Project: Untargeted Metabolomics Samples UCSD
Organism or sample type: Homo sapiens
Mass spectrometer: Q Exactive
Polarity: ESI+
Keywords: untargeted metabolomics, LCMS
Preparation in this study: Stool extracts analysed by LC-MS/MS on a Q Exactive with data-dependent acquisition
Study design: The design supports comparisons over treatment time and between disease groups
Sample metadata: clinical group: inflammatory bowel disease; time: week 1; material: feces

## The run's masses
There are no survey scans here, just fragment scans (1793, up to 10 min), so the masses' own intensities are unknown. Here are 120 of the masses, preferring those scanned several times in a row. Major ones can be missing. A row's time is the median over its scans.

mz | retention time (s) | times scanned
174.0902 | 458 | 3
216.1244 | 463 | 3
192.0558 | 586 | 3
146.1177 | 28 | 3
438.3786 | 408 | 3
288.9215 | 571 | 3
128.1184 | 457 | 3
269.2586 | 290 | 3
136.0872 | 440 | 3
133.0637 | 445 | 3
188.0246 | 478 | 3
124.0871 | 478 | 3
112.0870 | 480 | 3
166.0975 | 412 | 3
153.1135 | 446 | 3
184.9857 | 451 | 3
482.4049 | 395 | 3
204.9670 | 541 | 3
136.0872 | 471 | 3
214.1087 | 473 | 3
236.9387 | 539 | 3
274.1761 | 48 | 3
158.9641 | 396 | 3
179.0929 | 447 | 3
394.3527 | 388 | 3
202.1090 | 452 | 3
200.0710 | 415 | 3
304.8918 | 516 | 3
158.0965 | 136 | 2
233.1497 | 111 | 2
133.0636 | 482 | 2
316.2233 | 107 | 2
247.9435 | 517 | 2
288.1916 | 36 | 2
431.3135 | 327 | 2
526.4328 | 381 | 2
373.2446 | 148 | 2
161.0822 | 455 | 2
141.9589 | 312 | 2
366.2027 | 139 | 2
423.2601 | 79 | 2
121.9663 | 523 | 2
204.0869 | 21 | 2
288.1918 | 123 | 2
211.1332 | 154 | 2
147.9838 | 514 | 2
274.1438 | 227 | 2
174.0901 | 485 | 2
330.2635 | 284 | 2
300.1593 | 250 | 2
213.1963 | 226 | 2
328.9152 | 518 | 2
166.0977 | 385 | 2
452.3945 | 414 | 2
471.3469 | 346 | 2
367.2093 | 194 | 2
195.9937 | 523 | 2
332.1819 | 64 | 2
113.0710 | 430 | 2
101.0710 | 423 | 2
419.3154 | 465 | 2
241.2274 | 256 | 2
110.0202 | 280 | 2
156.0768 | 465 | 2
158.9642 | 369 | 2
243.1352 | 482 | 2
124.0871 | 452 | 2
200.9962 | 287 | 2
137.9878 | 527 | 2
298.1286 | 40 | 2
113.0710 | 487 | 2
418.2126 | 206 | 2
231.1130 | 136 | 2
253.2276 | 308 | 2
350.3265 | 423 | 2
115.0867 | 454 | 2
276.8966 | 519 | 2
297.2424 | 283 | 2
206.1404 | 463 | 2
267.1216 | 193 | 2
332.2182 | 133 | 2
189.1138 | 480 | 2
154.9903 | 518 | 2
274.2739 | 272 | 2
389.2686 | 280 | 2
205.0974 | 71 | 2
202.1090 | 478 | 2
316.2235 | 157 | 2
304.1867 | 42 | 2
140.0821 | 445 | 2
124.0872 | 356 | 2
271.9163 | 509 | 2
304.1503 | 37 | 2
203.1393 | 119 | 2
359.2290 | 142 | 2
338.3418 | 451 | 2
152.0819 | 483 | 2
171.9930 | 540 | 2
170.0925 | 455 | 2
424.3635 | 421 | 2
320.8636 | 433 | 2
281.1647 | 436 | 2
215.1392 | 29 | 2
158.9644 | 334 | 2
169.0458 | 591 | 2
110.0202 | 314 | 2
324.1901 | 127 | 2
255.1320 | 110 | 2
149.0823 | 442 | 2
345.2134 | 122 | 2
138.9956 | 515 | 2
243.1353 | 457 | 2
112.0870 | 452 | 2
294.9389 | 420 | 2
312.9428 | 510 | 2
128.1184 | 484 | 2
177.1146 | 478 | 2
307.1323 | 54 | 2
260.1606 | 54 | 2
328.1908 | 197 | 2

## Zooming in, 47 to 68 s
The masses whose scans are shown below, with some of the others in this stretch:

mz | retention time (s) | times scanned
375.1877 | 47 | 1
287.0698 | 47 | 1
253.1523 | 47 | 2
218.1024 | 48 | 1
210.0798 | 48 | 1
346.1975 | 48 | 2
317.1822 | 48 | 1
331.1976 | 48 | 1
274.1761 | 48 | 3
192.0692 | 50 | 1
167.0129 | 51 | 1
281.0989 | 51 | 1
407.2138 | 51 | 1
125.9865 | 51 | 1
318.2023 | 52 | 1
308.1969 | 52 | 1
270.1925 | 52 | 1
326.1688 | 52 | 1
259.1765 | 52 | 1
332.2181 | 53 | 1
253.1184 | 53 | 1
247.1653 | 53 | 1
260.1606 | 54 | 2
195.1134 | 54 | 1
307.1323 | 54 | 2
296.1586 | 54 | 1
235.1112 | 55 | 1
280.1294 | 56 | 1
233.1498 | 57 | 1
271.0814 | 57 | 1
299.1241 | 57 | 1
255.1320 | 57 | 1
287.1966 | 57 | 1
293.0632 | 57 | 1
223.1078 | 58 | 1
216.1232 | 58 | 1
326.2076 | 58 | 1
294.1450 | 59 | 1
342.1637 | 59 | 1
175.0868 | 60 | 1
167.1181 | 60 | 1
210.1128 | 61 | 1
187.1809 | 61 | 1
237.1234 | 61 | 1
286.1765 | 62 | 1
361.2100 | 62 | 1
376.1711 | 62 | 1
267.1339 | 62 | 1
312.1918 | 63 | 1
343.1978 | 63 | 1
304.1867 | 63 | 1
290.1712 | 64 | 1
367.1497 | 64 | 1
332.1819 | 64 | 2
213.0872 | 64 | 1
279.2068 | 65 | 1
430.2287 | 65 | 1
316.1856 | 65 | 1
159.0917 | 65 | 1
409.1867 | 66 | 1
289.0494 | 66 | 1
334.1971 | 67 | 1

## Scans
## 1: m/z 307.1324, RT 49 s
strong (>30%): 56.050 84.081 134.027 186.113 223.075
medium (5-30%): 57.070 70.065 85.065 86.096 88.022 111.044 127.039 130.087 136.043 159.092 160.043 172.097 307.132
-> Fragments: 223.075 C7H15N2O4S+, 186.113 C9H16NO3+, 134.027 C4H8NO2S+, 56.050 C3H6N+. C12H22N2O5S, [M+H]+: C(SCCC(NC(=O)CCCC)C(=O)O)C(N)C(=O)O or an isomer (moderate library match).

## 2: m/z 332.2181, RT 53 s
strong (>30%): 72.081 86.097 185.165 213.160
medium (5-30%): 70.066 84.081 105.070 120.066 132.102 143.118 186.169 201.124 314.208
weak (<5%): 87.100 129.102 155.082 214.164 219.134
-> Assigned ions: 213.160 C11H21N2O2+, 185.165 C10H21N2O+, 105.070 C8H9+, 86.097 C5H12N+, 84.081 C5H10N+, 72.081 C4H10N+. Ion C15H30N3O5+, likely [M+H]+ of C15H29N3O5; structure open.
Possible structures for C15H29N3O5 [M+H]+ (probability): 0.09 Leu-Val-Thr, CC(C)CC(N)C(=O)NC(C(=O)NC(C(=O)O)C(C)O)C(C)C | 0.03 Ile-Val-Thr, CCC(C)C(N)C(=O)NC(C(=O)NC(C(=O)O)C(C)O)C(C)C | 0.88 other

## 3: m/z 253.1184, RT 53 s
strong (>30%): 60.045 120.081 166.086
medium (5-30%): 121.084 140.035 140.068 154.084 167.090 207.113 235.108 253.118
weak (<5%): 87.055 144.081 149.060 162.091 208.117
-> Neutral losses: C3H5NO2 (a serine residue) to 166.086. Characteristic ions: 120.081 phenylalanine immonium. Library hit: Ser-phe; C12H16N2O4; [M+H]+; NC(CO)C(=O)NC(Cc1ccccc1)C(=O)O. Isomers are not excluded. Compound class: Organic acids and derivatives / Carboxylic acids and derivatives.

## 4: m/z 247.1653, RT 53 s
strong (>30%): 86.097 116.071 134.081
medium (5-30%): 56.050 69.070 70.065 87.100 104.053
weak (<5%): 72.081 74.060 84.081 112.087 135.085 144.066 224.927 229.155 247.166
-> Fragment formulas: 134.081 C5H12NO3+, 86.097 C5H12N+. Ion formula C11H23N2O4+; adduct and structure open. Likely class: Carboxylic acids and derivatives.

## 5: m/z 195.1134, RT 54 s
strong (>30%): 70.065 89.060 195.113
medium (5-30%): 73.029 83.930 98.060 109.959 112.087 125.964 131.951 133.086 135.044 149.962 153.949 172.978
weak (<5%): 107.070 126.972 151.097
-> Assigned product ions: 135.044 C8H7O2+, 98.060 C5H8NO+, 73.029 C3H5O2+, 70.065 C4H8N+. Ion C10H15N2O2+, likely [M+H]+ of C10H14N2O2; structure open. Likely class: Carboxylic acids and derivatives.
Possible structures for C10H14N2O2 [M+H]+ (probability): 0.50 O=C1C2CCCN2C(=O)C2CCCN12 | 0.04 C=CCC1NC(=O)C2CCCN2C1=O | 0.03 O=C1NC2(CCC2)C(=O)N2CCCC12 | 0.43 other

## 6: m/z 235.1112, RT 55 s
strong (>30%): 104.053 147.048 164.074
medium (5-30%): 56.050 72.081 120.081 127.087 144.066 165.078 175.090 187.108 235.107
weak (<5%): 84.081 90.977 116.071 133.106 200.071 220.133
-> Fragment formulas: 164.074 C6H14NO2S+, 104.053 C4H10NS+. Ion C9H19N2O3S+, likely [M+H]+ of C9H18N2O3S; structure open. Likely class: Carboxylic acids and derivatives.
Possible structures for C9H18N2O3S [M+H]+ (probability): 0.12 COC(=O)C(CCSC)NC(=O)C(C)N (in silico) | 0.88 other

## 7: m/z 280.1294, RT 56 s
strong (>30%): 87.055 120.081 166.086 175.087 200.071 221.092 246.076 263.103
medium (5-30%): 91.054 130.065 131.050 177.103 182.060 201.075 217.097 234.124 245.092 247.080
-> Assigned ions: 221.092 C11H13N2O3+, 200.071 C12H10NO2+, 175.087 C10H11N2O+, 120.081 C8H10N+. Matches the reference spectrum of asparaginyl-phenylalanine. Formula C13H17N3O4, ion [M+H]+, structure NC(=O)CC(N)C(=O)NC(Cc1ccccc1)C(=O)O. (Carboxylic acids and derivatives)

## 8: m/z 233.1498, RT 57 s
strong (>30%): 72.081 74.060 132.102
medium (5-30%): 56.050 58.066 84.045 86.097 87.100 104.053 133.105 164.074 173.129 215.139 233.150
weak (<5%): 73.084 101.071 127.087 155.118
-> Assigned product ions: 173.129 C8H17N2O2+, 132.102 C6H14NO2+, 86.097 C5H12N+, 84.045 C4H6NO+, 74.060 C3H8NO+, 72.081 C4H10N+. Ion C10H21N2O4+, likely [M+H]+ of C10H20N2O4; structure open. Likely class: Carboxylic acids and derivatives.
Possible structures for C10H20N2O4 [M+H]+ (probability): 0.23 COC(=O)C(NC(=O)C(N)C(C)O)C(C)C (in silico) | 0.77 other

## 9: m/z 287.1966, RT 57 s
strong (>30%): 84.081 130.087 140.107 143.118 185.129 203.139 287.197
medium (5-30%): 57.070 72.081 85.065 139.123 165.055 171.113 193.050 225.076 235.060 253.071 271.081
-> Fragments: 203.139 C9H19N2O3+, 130.087 C6H12NO2+, 84.081 C5H10N+. Ion C14H27N2O4+, likely [M+H]+ of C14H26N2O4; structure open. Likely class: Carboxylic acids and derivatives.

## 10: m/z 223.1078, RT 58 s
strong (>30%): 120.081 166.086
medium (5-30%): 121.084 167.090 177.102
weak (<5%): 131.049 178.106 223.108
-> Peaks explained: 177.102 C10H13N2O+, 166.086 C9H12NO2+, 131.049 C9H7O+, 120.081 C8H10N+. [M+H]+, C11H14N2O3, NCC(=O)NC(Cc1ccccc1)C(=O)O, Glycyl-L-phenylalanine [level 2]. Compound class: Organic acids and derivatives > Carboxylic acids and derivatives.

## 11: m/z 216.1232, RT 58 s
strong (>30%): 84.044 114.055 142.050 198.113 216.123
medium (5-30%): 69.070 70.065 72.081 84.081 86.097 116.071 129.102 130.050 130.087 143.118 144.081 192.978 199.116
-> Fragment formulas: 198.113 C10H16NO3+, 142.050 C6H8NO3+, 114.055 C5H8NO2+. Ion C10H18NO4+, likely [M+H]+ of C10H17NO4; structure open.
Possible structures for C10H17NO4 [M+H]+ (probability): 0.44 CC(C)(O)CCN1C(=O)CCC1C(=O)O | 0.56 other

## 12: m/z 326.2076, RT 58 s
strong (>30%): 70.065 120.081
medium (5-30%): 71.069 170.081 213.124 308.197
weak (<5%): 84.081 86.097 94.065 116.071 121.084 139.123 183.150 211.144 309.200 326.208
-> Fragments: 308.197 C16H26N3O3+, 120.081 C8H10N+, 70.065 C4H8N+. Ion C16H28N3O4+, likely [M+H]+ of C16H27N3O4; structure open.
Possible structures for C16H27N3O4 [M+H]+ (probability): 0.18 Ile-Pro-Pro, CCC(C)C(N)C(=O)N1CCCC1C(=O)N1CCCC1C(=O)O | 0.11 Leu-Pro-Pro, CC(C)CC(N)C(=O)N1CCCC1C(=O)N1CCCC1C(=O)O | 0.03 Pro-Ile-Pro, CCC(C)C(NC(=O)C1CCCN1)C(=O)N1CCCC1C(=O)O | 0.68 other

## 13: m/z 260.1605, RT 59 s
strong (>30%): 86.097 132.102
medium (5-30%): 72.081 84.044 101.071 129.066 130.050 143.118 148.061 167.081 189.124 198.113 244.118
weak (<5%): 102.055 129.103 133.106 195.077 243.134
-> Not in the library, but it fragments like Gly-Ile (CCC(C)C(NC(=O)CN)C(=O)O) offset by +71.0371 = +C3H5NO. (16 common, 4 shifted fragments) Ion C11H22N3O4+, neutral C11H21N3O4. The link is tentative.

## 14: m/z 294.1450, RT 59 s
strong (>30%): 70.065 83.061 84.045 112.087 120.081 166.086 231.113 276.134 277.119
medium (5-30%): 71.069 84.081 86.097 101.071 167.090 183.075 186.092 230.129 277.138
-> Ion formula C14H20N3O4+; adduct and structure open. Likely class: Carboxylic acids and derivatives.

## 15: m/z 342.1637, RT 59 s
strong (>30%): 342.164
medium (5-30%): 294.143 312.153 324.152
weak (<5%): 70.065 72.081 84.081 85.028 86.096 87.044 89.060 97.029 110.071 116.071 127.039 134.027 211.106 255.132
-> Ion C13H25N3NaO6+, likely [M+Na]+ of C13H25N3O6; structure open.

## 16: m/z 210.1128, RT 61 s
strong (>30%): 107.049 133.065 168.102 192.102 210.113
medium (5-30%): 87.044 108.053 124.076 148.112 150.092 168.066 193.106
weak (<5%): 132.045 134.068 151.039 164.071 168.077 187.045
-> Fragments: 192.102 C11H14NO2+, 168.102 C9H14NO2+, 133.065 C9H9O+, 107.049 C7H7O+. Ion C11H16NO3+, likely [M+H]+ of C11H15NO3; structure open.
Possible structures for C11H15NO3 [M+H]+ (probability): 0.10 N-[(2S)-1-hydroxy-3-(4-hydroxyphenyl)propan-2-yl]acetamide, CC(=O)NC(CO)Cc1ccc(O)cc1 (in silico) | 0.90 other

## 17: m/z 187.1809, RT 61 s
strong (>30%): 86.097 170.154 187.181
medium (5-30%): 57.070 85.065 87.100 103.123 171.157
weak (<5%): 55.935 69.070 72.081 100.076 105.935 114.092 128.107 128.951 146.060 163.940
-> Ion C10H23N2O+, likely [M+H]+ of C10H22N2O; structure open.
Possible structures for C10H22N2O [M+H]+ (probability): 0.06 C5:0 Cadaverine, CCCCC(=O)NCCCCCN (in silico) | 0.05 N-(5-aminopentyl)-3-methylbutanamide, CC(C)CC(=O)NCCCCCN (in silico) | 0.89 other

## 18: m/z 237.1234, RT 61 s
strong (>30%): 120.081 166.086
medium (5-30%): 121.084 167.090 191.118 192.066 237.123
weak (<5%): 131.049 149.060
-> Fragment formulas: 192.066 C10H10NO3+, 191.118 C11H15N2O+, 166.086 C9H12NO2+, 120.081 C8H10N+. Ion formula C12H17N2O3+; adduct and structure open. Likely class: Carboxylic acids and derivatives.
Possible structures for C12H16N2O3 [M+H]+ (probability): 0.29 Ala-phe, CC(N)C(=O)NC(Cc1ccccc1)C(=O)O | 0.08 2-(ethylcarbamoylamino)-3-phenylpropanoic acid, CCNC(=O)NC(Cc1ccccc1)C(=O)O | 0.03 beta-Ala-Phe, NCCC(=O)NC(Cc1ccccc1)C(=O)O | 0.60 other

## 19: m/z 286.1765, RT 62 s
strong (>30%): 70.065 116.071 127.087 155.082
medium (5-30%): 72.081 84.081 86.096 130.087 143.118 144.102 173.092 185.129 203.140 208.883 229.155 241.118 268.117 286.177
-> Ion C13H24N3O4+, likely [M+H]+ of C13H23N3O4; structure open.

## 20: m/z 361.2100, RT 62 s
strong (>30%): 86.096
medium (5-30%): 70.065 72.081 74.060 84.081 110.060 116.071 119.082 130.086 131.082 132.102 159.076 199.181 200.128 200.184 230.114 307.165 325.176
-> Low-mass fragments fit 132.102 C6H14NO2+, 116.071 C5H10NO2+, 86.096 C5H12N+, 74.060 C3H8NO+, 72.081 C4H10N+.

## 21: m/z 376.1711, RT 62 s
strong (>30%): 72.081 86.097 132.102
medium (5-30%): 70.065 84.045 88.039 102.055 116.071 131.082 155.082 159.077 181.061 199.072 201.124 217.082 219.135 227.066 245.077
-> Fragments: 181.061 C8H9N2O3+, 132.102 C6H14NO2+, 86.097 C5H12N+, 72.081 C4H10N+. Ion C15H26N3O8+, likely [M+H]+ of C15H25N3O8; structure open. Likely class: Polypeptides.
Possible structures for C15H25N3O8 [M+H]+ (probability): 0.06 Glu-Asp-Ile, CCC(C)C(NC(=O)C(CC(=O)O)NC(=O)C(N)CCC(=O)O)C(=O)O | 0.04 Glu-Asp-Leu, CC(C)CC(NC(=O)C(CC(=O)O)NC(=O)C(N)CCC(=O)O)C(=O)O | 0.90 other

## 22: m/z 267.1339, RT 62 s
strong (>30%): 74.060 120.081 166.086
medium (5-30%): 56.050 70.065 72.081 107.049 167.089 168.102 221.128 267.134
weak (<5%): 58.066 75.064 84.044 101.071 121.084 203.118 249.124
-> Peaks explained: 221.128 C12H17N2O2+, 166.086 C9H12NO2+, 120.081 C8H10N+, 74.060 C3H8NO+, 72.081 C4H10N+, 56.050 C3H6N+. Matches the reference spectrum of H-Thr-Phe-OH. Formula C13H18N2O4, ion [M+H]+, structure CC(O)C(N)C(=O)NC(Cc1ccccc1)C(=O)O. Belongs to Organic acids and derivatives > Carboxylic acids and derivatives.

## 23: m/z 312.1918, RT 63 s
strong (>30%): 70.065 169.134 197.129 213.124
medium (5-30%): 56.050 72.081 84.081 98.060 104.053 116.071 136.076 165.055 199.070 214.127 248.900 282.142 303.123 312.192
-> Diagnostic: 70.065 pyrrolinium (proline/pyrrolidine immonium). Formula C15H25N3O4, ion [M+H]+. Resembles Val-pro-pro (OC(=O)C1CCCN1C(=O)C1CCCN1C(=O)C(N)C(C)C) but not peak for peak; possibly an isomer. Belongs to Polypeptides.

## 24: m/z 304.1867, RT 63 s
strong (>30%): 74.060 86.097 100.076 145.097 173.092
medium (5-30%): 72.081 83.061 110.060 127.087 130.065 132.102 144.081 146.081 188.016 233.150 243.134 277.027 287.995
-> Fragments: 173.092 C7H13N2O3+, 145.097 C6H13N2O2+, 100.076 C5H10NO+, 86.097 C5H12N+. Ion C13H26N3O5+, likely [M+H]+ of C13H25N3O5; structure open.
Possible structures for C13H25N3O5 [M+H]+ (probability): 0.08 Thr-Ala-Ile, CCC(C)C(NC(=O)C(C)NC(=O)C(N)C(C)O)C(=O)O | 0.05 Thr-Ala-Leu, CC(C)CC(NC(=O)C(C)NC(=O)C(N)C(C)O)C(=O)O | 0.03 Ala-Thr-Ile, CCC(C)C(NC(=O)C(NC(=O)C(C)N)C(C)O)C(=O)O | 0.84 other

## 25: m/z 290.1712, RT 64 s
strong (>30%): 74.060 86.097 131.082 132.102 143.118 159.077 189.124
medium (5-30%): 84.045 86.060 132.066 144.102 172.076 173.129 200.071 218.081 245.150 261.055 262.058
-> Fragment formulas: 189.124 C8H17N2O3+, 159.077 C6H11N2O3+, 132.102 C6H14NO2+, 131.082 C5H11N2O2+, 86.097 C5H12N+, 74.060 C3H8NO+. Ion C12H24N3O5+, likely [M+H]+ of C12H23N3O5; structure open. Likely class: Carboxylic acids and derivatives.
Possible structures for C12H23N3O5 [M+H]+ (probability): 0.29 Thr-Gly-Leu, CC(C)CC(NC(=O)CNC(=O)C(N)C(C)O)C(=O)O | 0.13 Thr-Gly-Ile, CCC(C)C(NC(=O)CNC(=O)C(N)C(C)O)C(=O)O | 0.58 other

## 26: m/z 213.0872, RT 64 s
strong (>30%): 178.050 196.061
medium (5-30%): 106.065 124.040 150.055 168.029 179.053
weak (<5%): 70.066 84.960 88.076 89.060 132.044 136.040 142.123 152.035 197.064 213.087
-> Assigned product ions: 196.061 C9H10NO4+, 178.050 C9H8NO3+. Ion C9H13N2O4+, likely [M+NH4]+ of C9H9NO4; structure open.

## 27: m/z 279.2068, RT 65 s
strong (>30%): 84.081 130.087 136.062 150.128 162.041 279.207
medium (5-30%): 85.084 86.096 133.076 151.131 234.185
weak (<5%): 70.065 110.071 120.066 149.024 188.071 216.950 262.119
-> Peaks explained: 234.185 C15H24NO+, 150.128 C10H16N+, 133.076 C8H9N2+, 130.087 C6H12NO2+, 86.096 C5H12N+, 84.081 C5H10N+. Ion formula C16H27N2O2+; adduct and structure open. Likely class: Carboxylic acids and derivatives.

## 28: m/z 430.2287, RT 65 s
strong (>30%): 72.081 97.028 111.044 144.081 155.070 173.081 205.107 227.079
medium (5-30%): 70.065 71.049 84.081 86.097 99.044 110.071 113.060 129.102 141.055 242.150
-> Assigned product ions: 205.107 C9H17O5+, 173.081 C8H13O4+, 155.070 C8H11O3+, 141.055 C7H9O3+, 111.044 C6H7O2+, 97.028 C5H5O2+. Ion formula C17H36NO11+; adduct and structure open. Likely class: Organooxygen compounds.

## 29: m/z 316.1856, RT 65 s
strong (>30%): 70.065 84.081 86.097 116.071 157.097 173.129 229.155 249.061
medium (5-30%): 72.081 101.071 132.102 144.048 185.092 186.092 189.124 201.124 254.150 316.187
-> Fragments: 173.129 C8H17N2O2+, 157.097 C7H13N2O2+, 116.071 C5H10NO2+, 70.065 C4H8N+. Tentatively Ser-Leu-Pro, CC(C)CC(NC(=O)C(N)CO)C(=O)N1CCCC1C(=O)O or a related isomer (C14H25N3O5, [M+H]+). Likely class: Carboxylic acids and derivatives.
Possible structures for C14H25N3O5 [M+H]+ (probability): 0.08 Ser-Leu-Pro, CC(C)CC(NC(=O)C(N)CO)C(=O)N1CCCC1C(=O)O | 0.04 Ser-Ile-Pro, CCC(C)C(NC(=O)C(N)CO)C(=O)N1CCCC1C(=O)O | 0.88 other

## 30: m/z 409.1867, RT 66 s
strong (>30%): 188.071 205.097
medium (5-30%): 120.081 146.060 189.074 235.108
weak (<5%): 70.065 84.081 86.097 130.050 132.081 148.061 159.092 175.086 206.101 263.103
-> Peaks explained: 205.097 C11H13N2O2+, 188.071 C11H10NO2+, 146.060 C9H8NO+. Ion formula C22H25N4O4+; adduct and structure open. Likely class: Carboxylic acids and derivatives.

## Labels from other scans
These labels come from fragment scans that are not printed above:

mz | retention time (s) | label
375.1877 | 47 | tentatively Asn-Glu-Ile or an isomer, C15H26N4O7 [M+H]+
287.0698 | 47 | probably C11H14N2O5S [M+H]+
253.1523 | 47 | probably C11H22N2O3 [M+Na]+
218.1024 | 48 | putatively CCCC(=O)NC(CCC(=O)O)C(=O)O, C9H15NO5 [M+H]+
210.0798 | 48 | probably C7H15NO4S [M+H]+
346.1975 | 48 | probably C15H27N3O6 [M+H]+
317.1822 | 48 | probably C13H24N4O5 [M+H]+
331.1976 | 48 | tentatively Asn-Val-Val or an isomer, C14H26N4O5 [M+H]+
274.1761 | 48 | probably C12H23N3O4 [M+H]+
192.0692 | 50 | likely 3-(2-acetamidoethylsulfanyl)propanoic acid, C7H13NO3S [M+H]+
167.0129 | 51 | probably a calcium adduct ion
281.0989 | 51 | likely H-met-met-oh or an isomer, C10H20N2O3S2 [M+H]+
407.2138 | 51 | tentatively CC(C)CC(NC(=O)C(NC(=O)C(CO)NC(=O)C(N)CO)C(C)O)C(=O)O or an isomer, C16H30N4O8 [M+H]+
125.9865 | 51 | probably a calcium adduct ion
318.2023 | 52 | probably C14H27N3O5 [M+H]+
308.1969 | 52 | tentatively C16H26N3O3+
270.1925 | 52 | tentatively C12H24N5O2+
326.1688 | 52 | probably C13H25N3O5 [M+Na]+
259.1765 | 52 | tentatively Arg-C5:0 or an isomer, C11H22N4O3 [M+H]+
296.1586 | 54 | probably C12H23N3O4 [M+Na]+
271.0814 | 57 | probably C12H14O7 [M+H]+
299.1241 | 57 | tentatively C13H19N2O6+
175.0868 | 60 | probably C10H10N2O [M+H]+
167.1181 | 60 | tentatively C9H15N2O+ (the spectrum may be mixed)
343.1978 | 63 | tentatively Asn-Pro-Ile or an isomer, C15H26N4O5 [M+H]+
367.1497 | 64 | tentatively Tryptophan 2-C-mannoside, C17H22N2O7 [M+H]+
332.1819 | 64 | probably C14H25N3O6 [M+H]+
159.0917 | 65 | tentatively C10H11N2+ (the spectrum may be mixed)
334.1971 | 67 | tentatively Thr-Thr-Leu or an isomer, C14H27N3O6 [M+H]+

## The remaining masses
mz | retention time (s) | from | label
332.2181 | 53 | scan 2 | probably C15H29N3O5 [M+H]+
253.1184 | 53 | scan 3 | putatively Ser-phe, C12H16N2O4 [M+H]+
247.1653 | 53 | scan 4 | C11H23N2O4+
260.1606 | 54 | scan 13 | C11H22N3O4+
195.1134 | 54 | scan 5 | probably C10H14N2O2 [M+H]+
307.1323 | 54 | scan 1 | tentatively CCCCC(=O)NC(CCSCC(N)C(=O)O)C(=O)O or an isomer, C12H22N2O5S [M+H]+
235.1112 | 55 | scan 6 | probably C9H18N2O3S [M+H]+
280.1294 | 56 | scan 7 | putatively asparaginyl-phenylalanine, C13H17N3O4 [M+H]+
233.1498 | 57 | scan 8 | probably C10H20N2O4 [M+H]+
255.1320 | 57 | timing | probably [M+Na]+ of the molecule that gives 233.1498 (C10H20N2O4)
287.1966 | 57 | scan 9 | probably C14H26N2O4 [M+H]+
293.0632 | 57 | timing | probably [M+Na]+ of the molecule that gives 271.0814 (C12H14O7)
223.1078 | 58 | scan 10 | putatively Glycyl-L-phenylalanine, C11H14N2O3 [M+H]+
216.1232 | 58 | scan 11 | probably C10H17NO4 [M+H]+
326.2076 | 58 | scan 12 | probably C16H27N3O4 [M+H]+
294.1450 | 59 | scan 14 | C14H20N3O4+
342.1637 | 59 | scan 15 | probably C13H25N3O6 [M+Na]+
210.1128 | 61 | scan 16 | probably C11H15NO3 [M+H]+
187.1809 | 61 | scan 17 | probably C10H22N2O [M+H]+
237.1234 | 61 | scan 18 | C12H17N2O3+
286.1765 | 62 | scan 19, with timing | probably [M+H-H2O]+ of the molecule that gives 304.1867 (C13H25N3O5)
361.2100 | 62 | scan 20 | no label
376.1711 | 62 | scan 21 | probably C15H25N3O8 [M+H]+
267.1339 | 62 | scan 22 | putatively H-Thr-Phe-OH, C13H18N2O4 [M+H]+
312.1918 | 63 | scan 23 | tentatively Val-pro-pro or an isomer, C15H25N3O4 [M+H]+
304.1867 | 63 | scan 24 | probably C13H25N3O5 [M+H]+
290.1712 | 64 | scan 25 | probably C12H23N3O5 [M+H]+
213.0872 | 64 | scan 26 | probably C9H9NO4 [M+NH4]+
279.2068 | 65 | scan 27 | C16H27N2O2+
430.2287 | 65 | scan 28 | C17H36NO11+
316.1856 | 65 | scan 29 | tentatively Ser-Leu-Pro or an isomer, C14H25N3O5 [M+H]+
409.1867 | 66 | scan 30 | C22H25N4O4+
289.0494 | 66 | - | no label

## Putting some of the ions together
- At 57 s, 2 masses probably come from one molecule, C10H20N2O4: 233.1498 [M+H]+ and 255.1320 [M+Na]+.
- At 57 s, 2 masses probably come from one molecule, C12H14O7: 271.0814 [M+H]+ and 293.0632 [M+Na]+.
- At 63 s, 2 masses probably come from one molecule, C13H25N3O5: 304.1867 [M+H]+ and 286.1765 [M+H-H2O]+.